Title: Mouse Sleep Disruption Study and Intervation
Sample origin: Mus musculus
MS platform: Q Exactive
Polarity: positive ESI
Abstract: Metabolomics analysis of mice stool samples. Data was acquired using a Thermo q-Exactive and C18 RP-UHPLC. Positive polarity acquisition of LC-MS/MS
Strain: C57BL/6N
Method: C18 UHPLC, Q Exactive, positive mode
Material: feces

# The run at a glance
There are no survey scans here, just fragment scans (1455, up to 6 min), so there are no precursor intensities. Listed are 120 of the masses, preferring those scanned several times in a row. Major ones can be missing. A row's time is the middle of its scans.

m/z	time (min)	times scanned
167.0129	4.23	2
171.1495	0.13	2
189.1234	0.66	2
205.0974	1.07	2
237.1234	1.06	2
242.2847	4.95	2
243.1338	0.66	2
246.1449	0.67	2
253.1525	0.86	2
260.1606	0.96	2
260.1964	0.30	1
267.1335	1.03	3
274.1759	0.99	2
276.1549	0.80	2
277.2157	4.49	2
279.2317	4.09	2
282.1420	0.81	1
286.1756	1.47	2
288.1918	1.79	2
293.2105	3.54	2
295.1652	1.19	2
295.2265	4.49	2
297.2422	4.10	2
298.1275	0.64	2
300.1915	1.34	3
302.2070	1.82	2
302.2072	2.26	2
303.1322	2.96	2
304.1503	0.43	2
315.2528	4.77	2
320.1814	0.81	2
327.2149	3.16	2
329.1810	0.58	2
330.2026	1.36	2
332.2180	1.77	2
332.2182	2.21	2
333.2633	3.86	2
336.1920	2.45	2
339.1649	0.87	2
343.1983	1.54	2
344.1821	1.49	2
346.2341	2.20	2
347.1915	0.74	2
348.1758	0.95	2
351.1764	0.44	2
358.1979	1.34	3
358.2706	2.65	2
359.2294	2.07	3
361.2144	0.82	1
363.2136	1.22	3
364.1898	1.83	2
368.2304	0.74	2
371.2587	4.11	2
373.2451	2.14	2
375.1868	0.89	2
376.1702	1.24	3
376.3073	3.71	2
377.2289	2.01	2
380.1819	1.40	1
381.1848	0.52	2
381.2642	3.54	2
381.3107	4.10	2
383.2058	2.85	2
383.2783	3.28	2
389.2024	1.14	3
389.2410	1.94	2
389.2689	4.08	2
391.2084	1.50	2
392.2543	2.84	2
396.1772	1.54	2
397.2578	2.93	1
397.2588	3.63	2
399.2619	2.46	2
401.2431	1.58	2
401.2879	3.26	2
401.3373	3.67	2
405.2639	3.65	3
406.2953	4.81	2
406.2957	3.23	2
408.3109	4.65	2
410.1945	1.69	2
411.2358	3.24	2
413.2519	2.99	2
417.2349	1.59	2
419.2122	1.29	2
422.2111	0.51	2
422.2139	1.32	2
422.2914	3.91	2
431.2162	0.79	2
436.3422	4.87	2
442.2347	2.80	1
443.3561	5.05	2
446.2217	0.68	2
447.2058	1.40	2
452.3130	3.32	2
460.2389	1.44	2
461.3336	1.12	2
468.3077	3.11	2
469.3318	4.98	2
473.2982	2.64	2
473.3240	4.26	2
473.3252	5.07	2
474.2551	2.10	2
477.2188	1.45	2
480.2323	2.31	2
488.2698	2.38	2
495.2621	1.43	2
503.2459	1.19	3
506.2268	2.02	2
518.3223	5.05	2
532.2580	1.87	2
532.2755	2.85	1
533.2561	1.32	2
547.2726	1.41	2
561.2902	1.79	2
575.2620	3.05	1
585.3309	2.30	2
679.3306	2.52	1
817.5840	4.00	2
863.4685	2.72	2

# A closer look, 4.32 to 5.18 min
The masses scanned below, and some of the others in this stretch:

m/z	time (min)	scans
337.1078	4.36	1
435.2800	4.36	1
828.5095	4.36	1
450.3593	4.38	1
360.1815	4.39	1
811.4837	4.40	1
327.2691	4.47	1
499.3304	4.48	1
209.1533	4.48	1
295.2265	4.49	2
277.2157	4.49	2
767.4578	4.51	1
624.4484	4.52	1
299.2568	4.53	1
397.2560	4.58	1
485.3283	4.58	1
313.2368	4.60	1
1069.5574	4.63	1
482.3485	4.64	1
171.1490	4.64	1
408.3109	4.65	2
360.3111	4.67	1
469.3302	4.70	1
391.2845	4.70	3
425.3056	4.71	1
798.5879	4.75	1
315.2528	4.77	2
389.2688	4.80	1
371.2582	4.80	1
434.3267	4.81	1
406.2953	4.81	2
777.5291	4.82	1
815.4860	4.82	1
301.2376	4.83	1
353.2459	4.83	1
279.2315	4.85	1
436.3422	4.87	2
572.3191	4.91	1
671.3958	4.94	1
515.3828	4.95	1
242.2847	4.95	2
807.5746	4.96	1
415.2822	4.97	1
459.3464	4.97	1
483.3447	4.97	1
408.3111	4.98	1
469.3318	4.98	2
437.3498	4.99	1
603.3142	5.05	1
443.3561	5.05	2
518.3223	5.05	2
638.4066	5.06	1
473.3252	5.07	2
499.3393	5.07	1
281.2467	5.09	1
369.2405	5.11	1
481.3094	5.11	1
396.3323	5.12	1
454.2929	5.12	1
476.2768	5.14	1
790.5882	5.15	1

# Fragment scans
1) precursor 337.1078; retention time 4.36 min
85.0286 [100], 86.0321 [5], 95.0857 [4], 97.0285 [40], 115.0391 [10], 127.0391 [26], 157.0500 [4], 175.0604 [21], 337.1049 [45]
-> Candidate ion formulas, none certain: C20H17O5+, score 0.58. Under C20H17O5+: fragments: 157.0500 C7H9O4+, 127.0391 C6H7O3+, 115.0391 C5H7O3+, 97.0285 C5H5O2+, 85.0286 C4H5O2+. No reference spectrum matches.

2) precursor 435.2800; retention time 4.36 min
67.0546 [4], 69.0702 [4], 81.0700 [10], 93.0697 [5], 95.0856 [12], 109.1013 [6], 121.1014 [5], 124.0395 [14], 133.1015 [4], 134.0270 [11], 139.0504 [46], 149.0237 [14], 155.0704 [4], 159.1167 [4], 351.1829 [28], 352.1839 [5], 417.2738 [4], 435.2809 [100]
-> Fragments with one fitting formula: 159.1167 C12H15+, 139.0504 C6H7N2O2+, 133.1015 C10H13+, 121.1014 C9H13+, 109.1013 C8H13+, 95.0856 C7H11+, 93.0697 C7H9+, 81.0700 C6H9+, 69.0702 C5H9+, 67.0546 C5H7+. No formula scored well. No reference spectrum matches.

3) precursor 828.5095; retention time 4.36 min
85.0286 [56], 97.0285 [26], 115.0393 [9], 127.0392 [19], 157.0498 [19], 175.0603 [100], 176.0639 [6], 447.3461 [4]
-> Likely formula C43H70O14 ([M+NH4]+, ion C43H74NO14+). Estimated probability 0.88.
Assigned peaks:
  85.0286: C4H5O2+
  97.0285: C5H5O2+
  115.0393: C5H7O3+
  127.0392: C6H7O3+
  157.0498: C7H9O4+
  175.0603: C7H11O5+
  447.3461: C28H47O4+

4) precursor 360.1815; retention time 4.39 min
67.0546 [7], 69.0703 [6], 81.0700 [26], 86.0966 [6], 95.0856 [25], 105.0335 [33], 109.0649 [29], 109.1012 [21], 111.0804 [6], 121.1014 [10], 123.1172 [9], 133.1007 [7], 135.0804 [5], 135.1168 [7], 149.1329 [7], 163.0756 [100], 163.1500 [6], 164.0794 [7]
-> Tentative composition C20H26NO5+. Estimated probability 0.55.
Assigned peaks:
  67.0546: C5H7+
  69.0703: C5H9+
  81.0700: C6H9+
  86.0966: C5H12N+
  95.0856: C7H11+
  105.0335: C7H5O+
  109.0649: C7H9O+
  109.1012: C8H13+
  111.0804: C7H11O+
  121.1014: C9H13+
  123.1172: C9H15+
  133.1007: C10H13+
  135.0804: C9H11O+
  135.1168: C10H15+
  149.1329: C11H17+
  163.0756: C10H11O2+

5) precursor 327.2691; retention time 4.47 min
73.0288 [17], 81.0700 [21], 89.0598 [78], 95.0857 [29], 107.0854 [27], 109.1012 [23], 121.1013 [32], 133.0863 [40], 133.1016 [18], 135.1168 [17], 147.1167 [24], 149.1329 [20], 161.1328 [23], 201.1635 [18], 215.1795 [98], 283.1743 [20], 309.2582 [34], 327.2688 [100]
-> Tentative composition C23H35O+. Estimated probability 0.78.
Candidates, with the chance of each:
  6% CC(CC=O)C1CCC2C3CCC4CC(O)CCC4(C)C3CC(O)C12C as [M+H-2H2O]+ (in silico)
  4% C=C=CC(O)C1CCC2C3CCC4CC(O)CCC4(C)C3CCC12C as [M+H-H2O]+
  4% C=C1C=CCC23CCC4C(CCC5CC(O)CCC54C)C2CCC13 as [M+H]+
  86% not listed
Assigned peaks:
  81.0700: C6H9+
  95.0857: C7H11+
  107.0854: C8H11+
  109.1012: C8H13+
  121.1013: C9H13+
  133.1016: C10H13+
  135.1168: C10H15+
  147.1167: C11H15+
  149.1329: C11H17+
  161.1328: C12H17+
  201.1635: C15H21+
  215.1795: C16H23+
  309.2582: C23H33+ (H2O lost)
  327.2688: C23H35O+ (precursor)

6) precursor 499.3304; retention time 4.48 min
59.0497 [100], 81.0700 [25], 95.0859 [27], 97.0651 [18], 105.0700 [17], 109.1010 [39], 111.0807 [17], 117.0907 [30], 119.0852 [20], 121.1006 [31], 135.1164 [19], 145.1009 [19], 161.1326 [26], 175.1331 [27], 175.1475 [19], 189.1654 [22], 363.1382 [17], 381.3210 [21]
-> Fragments with one fitting formula: 161.1326 C12H17+, 145.1009 C11H13+, 135.1164 C10H15+, 121.1006 C9H13+, 119.0852 C9H11+, 109.1010 C8H13+, 105.0700 C8H9+, 95.0859 C7H11+, 81.0700 C6H9+, 59.0497 C3H7O+. Candidate ion formulas, none certain: C26H48N2O5P+, score 0.27. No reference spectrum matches.

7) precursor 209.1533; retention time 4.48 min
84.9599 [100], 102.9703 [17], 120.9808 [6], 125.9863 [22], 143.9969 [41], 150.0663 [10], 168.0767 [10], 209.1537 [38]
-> Tentative composition C13H21O2+. Another ion of the same compound would help confirm this. Some main peaks are unassigned, so the spectrum may be mixed.

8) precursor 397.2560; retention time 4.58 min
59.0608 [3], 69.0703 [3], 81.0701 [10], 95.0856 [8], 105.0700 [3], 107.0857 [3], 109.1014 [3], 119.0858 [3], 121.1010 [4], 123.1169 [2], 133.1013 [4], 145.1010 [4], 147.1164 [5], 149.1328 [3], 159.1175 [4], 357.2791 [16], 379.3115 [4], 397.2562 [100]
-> Tentative composition C22H37O6+. This scan alone may not settle the call. Estimated probability 0.58.
Assigned peaks:
  69.0703: C5H9+
  81.0701: C6H9+
  95.0856: C7H11+
  105.0700: C8H9+
  107.0857: C8H11+
  109.1014: C8H13+
  119.0858: C9H11+
  121.1010: C9H13+
  123.1169: C9H15+
  133.1013: C10H13+
  145.1010: C11H13+
  147.1164: C11H15+
  149.1328: C11H17+
  159.1175: C12H15+
  397.2562: C22H37O6+ (precursor)

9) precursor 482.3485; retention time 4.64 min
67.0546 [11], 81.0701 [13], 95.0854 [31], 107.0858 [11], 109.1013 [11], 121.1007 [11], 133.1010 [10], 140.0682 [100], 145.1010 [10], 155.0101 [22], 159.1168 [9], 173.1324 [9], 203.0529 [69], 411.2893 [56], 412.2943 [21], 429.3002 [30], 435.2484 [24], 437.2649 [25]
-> Likely formula C27H44O6 ([M+NH4]+, ion C27H48NO6+).

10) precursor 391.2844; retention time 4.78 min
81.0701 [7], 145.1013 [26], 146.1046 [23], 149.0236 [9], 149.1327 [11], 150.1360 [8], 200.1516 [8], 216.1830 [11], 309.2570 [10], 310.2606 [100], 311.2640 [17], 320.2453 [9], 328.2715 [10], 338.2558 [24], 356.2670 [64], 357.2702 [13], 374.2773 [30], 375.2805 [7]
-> Tentative composition C24H39O4+. Some main peaks are unassigned, so the spectrum may be mixed.

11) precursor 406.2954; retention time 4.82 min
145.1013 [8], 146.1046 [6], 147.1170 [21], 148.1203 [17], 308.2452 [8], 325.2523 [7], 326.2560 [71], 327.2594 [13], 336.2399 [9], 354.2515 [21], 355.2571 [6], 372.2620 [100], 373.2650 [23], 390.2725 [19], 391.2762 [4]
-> Tentative composition C24H40NO4+. Another ion of the same compound would help confirm this. Some main peaks are unassigned, so the spectrum may be mixed.

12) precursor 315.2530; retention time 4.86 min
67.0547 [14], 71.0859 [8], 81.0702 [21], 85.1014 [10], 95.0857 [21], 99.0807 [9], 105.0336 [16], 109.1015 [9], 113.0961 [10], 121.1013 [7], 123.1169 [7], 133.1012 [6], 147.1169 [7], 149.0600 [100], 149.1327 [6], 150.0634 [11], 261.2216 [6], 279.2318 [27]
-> Likely formula C18H34O4 ([M+H]+, ion C18H35O4+).

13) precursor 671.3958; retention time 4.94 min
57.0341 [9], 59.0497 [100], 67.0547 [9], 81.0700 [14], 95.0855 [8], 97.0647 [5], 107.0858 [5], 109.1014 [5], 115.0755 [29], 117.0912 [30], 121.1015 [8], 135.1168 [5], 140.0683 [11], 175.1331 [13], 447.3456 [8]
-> Fragments with one fitting formula: 121.1015 C9H13+, 95.0855 C7H11+, 81.0700 C6H9+, 67.0547 C5H7+, 59.0497 C3H7O+, 57.0341 C3H5O+. Candidate ion formulas, none certain: C42H55O7+, score 0.14. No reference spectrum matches.

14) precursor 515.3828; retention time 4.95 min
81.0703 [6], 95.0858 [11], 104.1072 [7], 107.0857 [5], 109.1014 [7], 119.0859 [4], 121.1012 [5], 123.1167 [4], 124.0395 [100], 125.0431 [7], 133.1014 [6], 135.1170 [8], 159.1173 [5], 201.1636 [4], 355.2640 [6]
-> Fragments with one fitting formula: 159.1173 C12H15+, 135.1170 C10H15+, 133.1014 C10H13+, 121.1012 C9H13+, 109.1014 C8H13+, 104.1072 C5H14NO+, 95.0858 C7H11+, 81.0703 C6H9+. No formula scored well. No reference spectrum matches.

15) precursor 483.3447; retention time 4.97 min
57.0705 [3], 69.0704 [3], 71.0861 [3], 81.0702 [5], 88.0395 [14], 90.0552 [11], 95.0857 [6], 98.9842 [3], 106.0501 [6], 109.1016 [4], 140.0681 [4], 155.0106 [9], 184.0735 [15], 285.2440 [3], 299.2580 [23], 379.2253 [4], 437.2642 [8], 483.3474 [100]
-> Fragments with one fitting formula: 109.1016 C8H13+, 106.0501 C3H8NO3+, 95.0857 C7H11+, 90.0552 C3H8NO2+, 88.0395 C3H6NO2+, 81.0702 C6H9+, 71.0861 C5H11+, 69.0704 C5H9+, 57.0705 C4H9+. No formula scored well. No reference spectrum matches.

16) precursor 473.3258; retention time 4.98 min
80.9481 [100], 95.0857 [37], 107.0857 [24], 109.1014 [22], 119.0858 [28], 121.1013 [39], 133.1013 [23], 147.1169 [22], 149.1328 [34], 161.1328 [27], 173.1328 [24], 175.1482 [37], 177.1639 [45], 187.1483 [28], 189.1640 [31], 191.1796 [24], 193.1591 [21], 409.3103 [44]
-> Likely formula C29H44O5 ([M+H]+, ion C29H45O5+). Estimated probability 0.97. Likely class: Prenol lipids.
Assigned peaks:
  95.0857: C7H11+
  107.0857: C8H11+
  109.1014: C8H13+
  119.0858: C9H11+
  121.1013: C9H13+
  133.1013: C10H13+
  147.1169: C11H15+
  149.1328: C11H17+
  161.1328: C12H17+
  173.1328: C13H17+
  175.1482: C13H19+
  177.1639: C13H21+
  187.1483: C14H19+
  189.1640: C14H21+
  191.1796: C14H23+
  193.1591: C13H21O+
  409.3103: C28H41O2+ (CH2O2 + H2O lost)

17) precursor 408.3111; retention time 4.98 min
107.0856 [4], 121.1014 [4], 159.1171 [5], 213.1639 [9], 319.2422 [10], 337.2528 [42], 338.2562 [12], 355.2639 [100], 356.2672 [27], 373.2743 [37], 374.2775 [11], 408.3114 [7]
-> Tentatively 7alpha-hydroxy-3-oxo-5beta-cholan-24-oate, CC(CCC(=O)O)C1CCC2C3C(O)CC4CC(=O)CCC4(C)C3CCC12C or a related isomer (C24H38O4, [M+NH4]+). Estimated probability 0.68. Likely class: Steroids and steroid derivatives.
Assigned peaks:
  107.0856: C8H11+
  121.1014: C9H13+
  159.1171: C12H15+
  213.1639: C16H21+
  319.2422: C24H31+
  337.2528: C24H33O+
  355.2639: C24H35O2+ (2 H2O + NH3 lost)
  373.2743: C24H37O3+ (H2O + NH3 lost)
  408.3114: C24H42NO4+ (precursor)

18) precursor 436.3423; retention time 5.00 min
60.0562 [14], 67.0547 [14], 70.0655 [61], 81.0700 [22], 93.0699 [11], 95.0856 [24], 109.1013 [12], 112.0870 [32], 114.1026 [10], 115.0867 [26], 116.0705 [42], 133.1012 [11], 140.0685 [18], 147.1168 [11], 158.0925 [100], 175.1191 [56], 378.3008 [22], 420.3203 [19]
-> The ion is C26H46NO4+. This scan alone may not settle the call.

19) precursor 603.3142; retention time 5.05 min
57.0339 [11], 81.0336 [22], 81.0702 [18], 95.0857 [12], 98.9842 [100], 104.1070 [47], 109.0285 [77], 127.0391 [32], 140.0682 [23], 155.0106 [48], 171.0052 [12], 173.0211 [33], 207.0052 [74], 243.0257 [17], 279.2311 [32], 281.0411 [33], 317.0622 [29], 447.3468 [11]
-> Tentative composition C26H52O13P+. Estimated probability 0.54.
Assigned peaks:
  57.0339: C3H5O+
  81.0336: C5H5O+
  81.0702: C6H9+
  95.0857: C7H11+
  98.9842: H4O4P+
  109.0285: C6H5O2+
  127.0391: C6H7O3+
  155.0106: C3H8O5P+
  171.0052: C3H8O6P+
  173.0211: C3H10O6P+
  207.0052: C6H8O6P+
  243.0257: C6H12O8P+
  279.2311: C18H31O2+
  281.0411: C9H14O8P+
  317.0622: C9H18O10P+

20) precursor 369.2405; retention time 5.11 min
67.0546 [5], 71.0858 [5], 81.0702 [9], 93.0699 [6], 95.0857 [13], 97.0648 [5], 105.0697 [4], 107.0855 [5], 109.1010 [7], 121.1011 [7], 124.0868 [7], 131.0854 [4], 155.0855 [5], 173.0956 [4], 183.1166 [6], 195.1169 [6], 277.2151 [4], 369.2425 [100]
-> Likely formula C19H38O4 ([M+K]+, ion C19H38KO4+). Another ion of the same compound would help confirm this. Estimated probability 0.81.
Assigned peaks:
  67.0546: C5H7+
  71.0858: C5H11+
  81.0702: C6H9+
  93.0699: C7H9+
  95.0857: C7H11+
  97.0648: C6H9O+
  105.0697: C8H9+
  107.0855: C8H11+
  109.1010: C8H13+
  121.1011: C9H13+
  131.0854: C10H11+
  369.2425: C19H38KO4+ (precursor)

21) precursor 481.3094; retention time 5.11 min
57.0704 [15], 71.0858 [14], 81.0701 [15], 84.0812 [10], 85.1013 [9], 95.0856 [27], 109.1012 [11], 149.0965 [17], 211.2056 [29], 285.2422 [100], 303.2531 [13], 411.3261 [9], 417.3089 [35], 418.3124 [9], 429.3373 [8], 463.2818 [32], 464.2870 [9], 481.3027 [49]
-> Fragments with one fitting formula: 149.0965 C10H13O+, 109.1012 C8H13+, 95.0856 C7H11+, 85.1013 C6H13+, 84.0812 C5H10N+, 81.0701 C6H9+, 71.0858 C5H11+, 57.0704 C4H9+. No formula scored well. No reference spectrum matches.

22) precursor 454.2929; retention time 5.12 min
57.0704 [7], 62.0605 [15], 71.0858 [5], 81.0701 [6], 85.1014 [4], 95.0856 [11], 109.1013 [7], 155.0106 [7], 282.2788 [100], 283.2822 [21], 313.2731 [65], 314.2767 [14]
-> lysophosphatidylethanolamine; LPE 16:0; C21H44NO7P; [M+H]+.
Assigned peaks:
  57.0704: C4H9+
  62.0605: C2H8NO+
  71.0858: C5H11+
  81.0701: C6H9+
  85.1014: C6H13+
  95.0856: C7H11+
  109.1013: C8H13+
  155.0106: C3H8O5P+
  282.2788: C18H36NO+
  313.2731: C19H37O3+

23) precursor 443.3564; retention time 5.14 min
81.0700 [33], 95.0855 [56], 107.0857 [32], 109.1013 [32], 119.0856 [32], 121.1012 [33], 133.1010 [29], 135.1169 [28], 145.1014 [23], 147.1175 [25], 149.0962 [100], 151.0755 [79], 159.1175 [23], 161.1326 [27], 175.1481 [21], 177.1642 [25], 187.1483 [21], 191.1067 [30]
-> Fragments with one fitting formula: 161.1326 C12H17+, 159.1175 C12H15+, 147.1175 C11H15+, 145.1014 C11H13+, 135.1169 C10H15+, 133.1010 C10H13+, 121.1012 C9H13+, 119.0856 C9H11+, 109.1013 C8H13+, 107.0857 C8H11+, 95.0855 C7H11+, 81.0700 C6H9+. Candidate ion formulas, none certain: C26H51O3S+, score 0.21. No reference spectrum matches.

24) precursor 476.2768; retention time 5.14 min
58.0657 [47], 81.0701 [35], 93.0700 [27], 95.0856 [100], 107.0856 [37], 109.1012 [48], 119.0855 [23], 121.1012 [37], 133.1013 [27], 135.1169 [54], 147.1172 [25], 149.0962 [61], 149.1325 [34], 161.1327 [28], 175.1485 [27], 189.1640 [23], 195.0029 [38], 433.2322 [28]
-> Appears at about the same time as scan 22, and together they fit one molecule, C21H44NO7P, as [M+H]+ there and [M+Na]+ here. Likely the lipid LPE 16:0 (C21H44NO7P, [M+Na]+). Estimated probability 0.71.
Assigned peaks:
  58.0657: C3H8N+
  81.0701: C6H9+
  93.0700: C7H9+
  95.0856: C7H11+
  107.0856: C8H11+
  109.1012: C8H13+
  119.0855: C9H11+
  121.1012: C9H13+
  133.1013: C10H13+
  135.1169: C10H15+
  147.1172: C11H15+
  149.0962: C10H13O+
  149.1325: C11H17+
  161.1327: C12H17+
  175.1485: C13H19+
  189.1640: C14H21+
  195.0029: C3H9NaO6P+
  433.2322: C19H39NaO7P+ (C2H5N lost)

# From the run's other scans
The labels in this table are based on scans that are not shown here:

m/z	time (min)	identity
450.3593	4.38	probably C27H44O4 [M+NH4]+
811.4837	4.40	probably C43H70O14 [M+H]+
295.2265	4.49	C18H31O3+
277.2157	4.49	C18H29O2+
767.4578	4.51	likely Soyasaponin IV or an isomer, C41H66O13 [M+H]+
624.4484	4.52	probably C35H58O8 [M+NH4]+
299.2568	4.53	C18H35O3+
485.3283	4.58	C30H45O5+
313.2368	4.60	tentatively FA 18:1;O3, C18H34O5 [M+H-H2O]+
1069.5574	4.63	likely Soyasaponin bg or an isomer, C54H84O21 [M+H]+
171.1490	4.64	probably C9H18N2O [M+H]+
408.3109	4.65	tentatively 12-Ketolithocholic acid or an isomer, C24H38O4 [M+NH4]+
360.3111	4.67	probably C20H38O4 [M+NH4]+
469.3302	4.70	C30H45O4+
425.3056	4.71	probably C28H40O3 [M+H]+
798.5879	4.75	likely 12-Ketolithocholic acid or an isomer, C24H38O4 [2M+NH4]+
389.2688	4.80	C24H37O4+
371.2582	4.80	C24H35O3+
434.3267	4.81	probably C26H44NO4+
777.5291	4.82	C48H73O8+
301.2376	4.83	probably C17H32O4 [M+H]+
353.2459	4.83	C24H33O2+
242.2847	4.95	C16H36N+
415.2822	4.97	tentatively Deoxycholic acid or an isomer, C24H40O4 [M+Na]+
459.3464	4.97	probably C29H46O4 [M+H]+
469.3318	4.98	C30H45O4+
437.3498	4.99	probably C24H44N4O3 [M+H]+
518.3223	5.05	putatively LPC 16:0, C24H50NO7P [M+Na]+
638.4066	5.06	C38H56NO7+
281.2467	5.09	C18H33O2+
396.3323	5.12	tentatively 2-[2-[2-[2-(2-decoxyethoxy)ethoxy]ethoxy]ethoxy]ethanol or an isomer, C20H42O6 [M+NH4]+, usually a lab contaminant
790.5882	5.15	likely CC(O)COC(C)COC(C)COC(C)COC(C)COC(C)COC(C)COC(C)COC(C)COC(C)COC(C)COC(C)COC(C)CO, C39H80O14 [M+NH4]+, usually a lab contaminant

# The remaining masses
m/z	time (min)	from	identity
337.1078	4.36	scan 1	unassigned
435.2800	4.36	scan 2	unassigned
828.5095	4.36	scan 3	probably C43H70O14 [M+NH4]+
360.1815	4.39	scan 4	tentatively C20H26NO5+
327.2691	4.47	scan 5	tentatively C23H35O+
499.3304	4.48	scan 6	unassigned
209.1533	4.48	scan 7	tentatively C13H21O2+ (the spectrum may be mixed)
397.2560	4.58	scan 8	tentatively C22H37O6+
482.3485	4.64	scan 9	probably C27H44O6 [M+NH4]+
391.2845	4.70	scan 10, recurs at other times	tentatively C24H39O4+ (the spectrum may be mixed) (perhaps background, or a peak's tail)
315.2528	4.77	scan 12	probably C18H34O4 [M+H]+
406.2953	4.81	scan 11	tentatively C24H40NO4+ (the spectrum may be mixed)
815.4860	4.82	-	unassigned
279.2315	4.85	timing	probably [M+H-2H2O]+ of the molecule that gives 315.2528 (C18H34O4)
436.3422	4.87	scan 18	probably C26H46NO4+
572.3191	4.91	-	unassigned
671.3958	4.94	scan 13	unassigned
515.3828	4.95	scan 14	unassigned
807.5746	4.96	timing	probably [2M+Na]+ of the molecule that gives 415.2822 (tentatively Deoxycholic acid or an isomer)
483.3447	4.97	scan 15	unassigned
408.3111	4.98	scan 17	tentatively 7alpha-hydroxy-3-oxo-5beta-cholan-24-oate or an isomer, C24H38O4 [M+NH4]+
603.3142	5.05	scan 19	tentatively C26H52O13P+
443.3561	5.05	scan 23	unassigned
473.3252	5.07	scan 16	probably C29H44O5 [M+H]+
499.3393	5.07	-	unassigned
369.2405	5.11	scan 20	probably C19H38O4 [M+K]+
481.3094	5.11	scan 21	unassigned
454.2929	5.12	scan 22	LPE 16:0, C21H44NO7P [M+H]+
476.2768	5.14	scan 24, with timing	probably [M+Na]+ of the molecule that gives 454.2929 (LPE 16:0)

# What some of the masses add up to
- At 4.77 min, 2 masses probably come from one molecule, C18H34O4: 315.2528 [M+H]+ and 279.2315 [M+H-2H2O]+.
- At 4.97 min, 2 masses probably come from one molecule, tentatively Deoxycholic acid or an isomer (C24H40O4): 415.2822 [M+Na]+ and 807.5746 [2M+Na]+.
- At 5.12 min, 2 masses probably come from one molecule, LPE 16:0 (C21H44NO7P): 454.2929 [M+H]+ and 476.2768 [M+Na]+.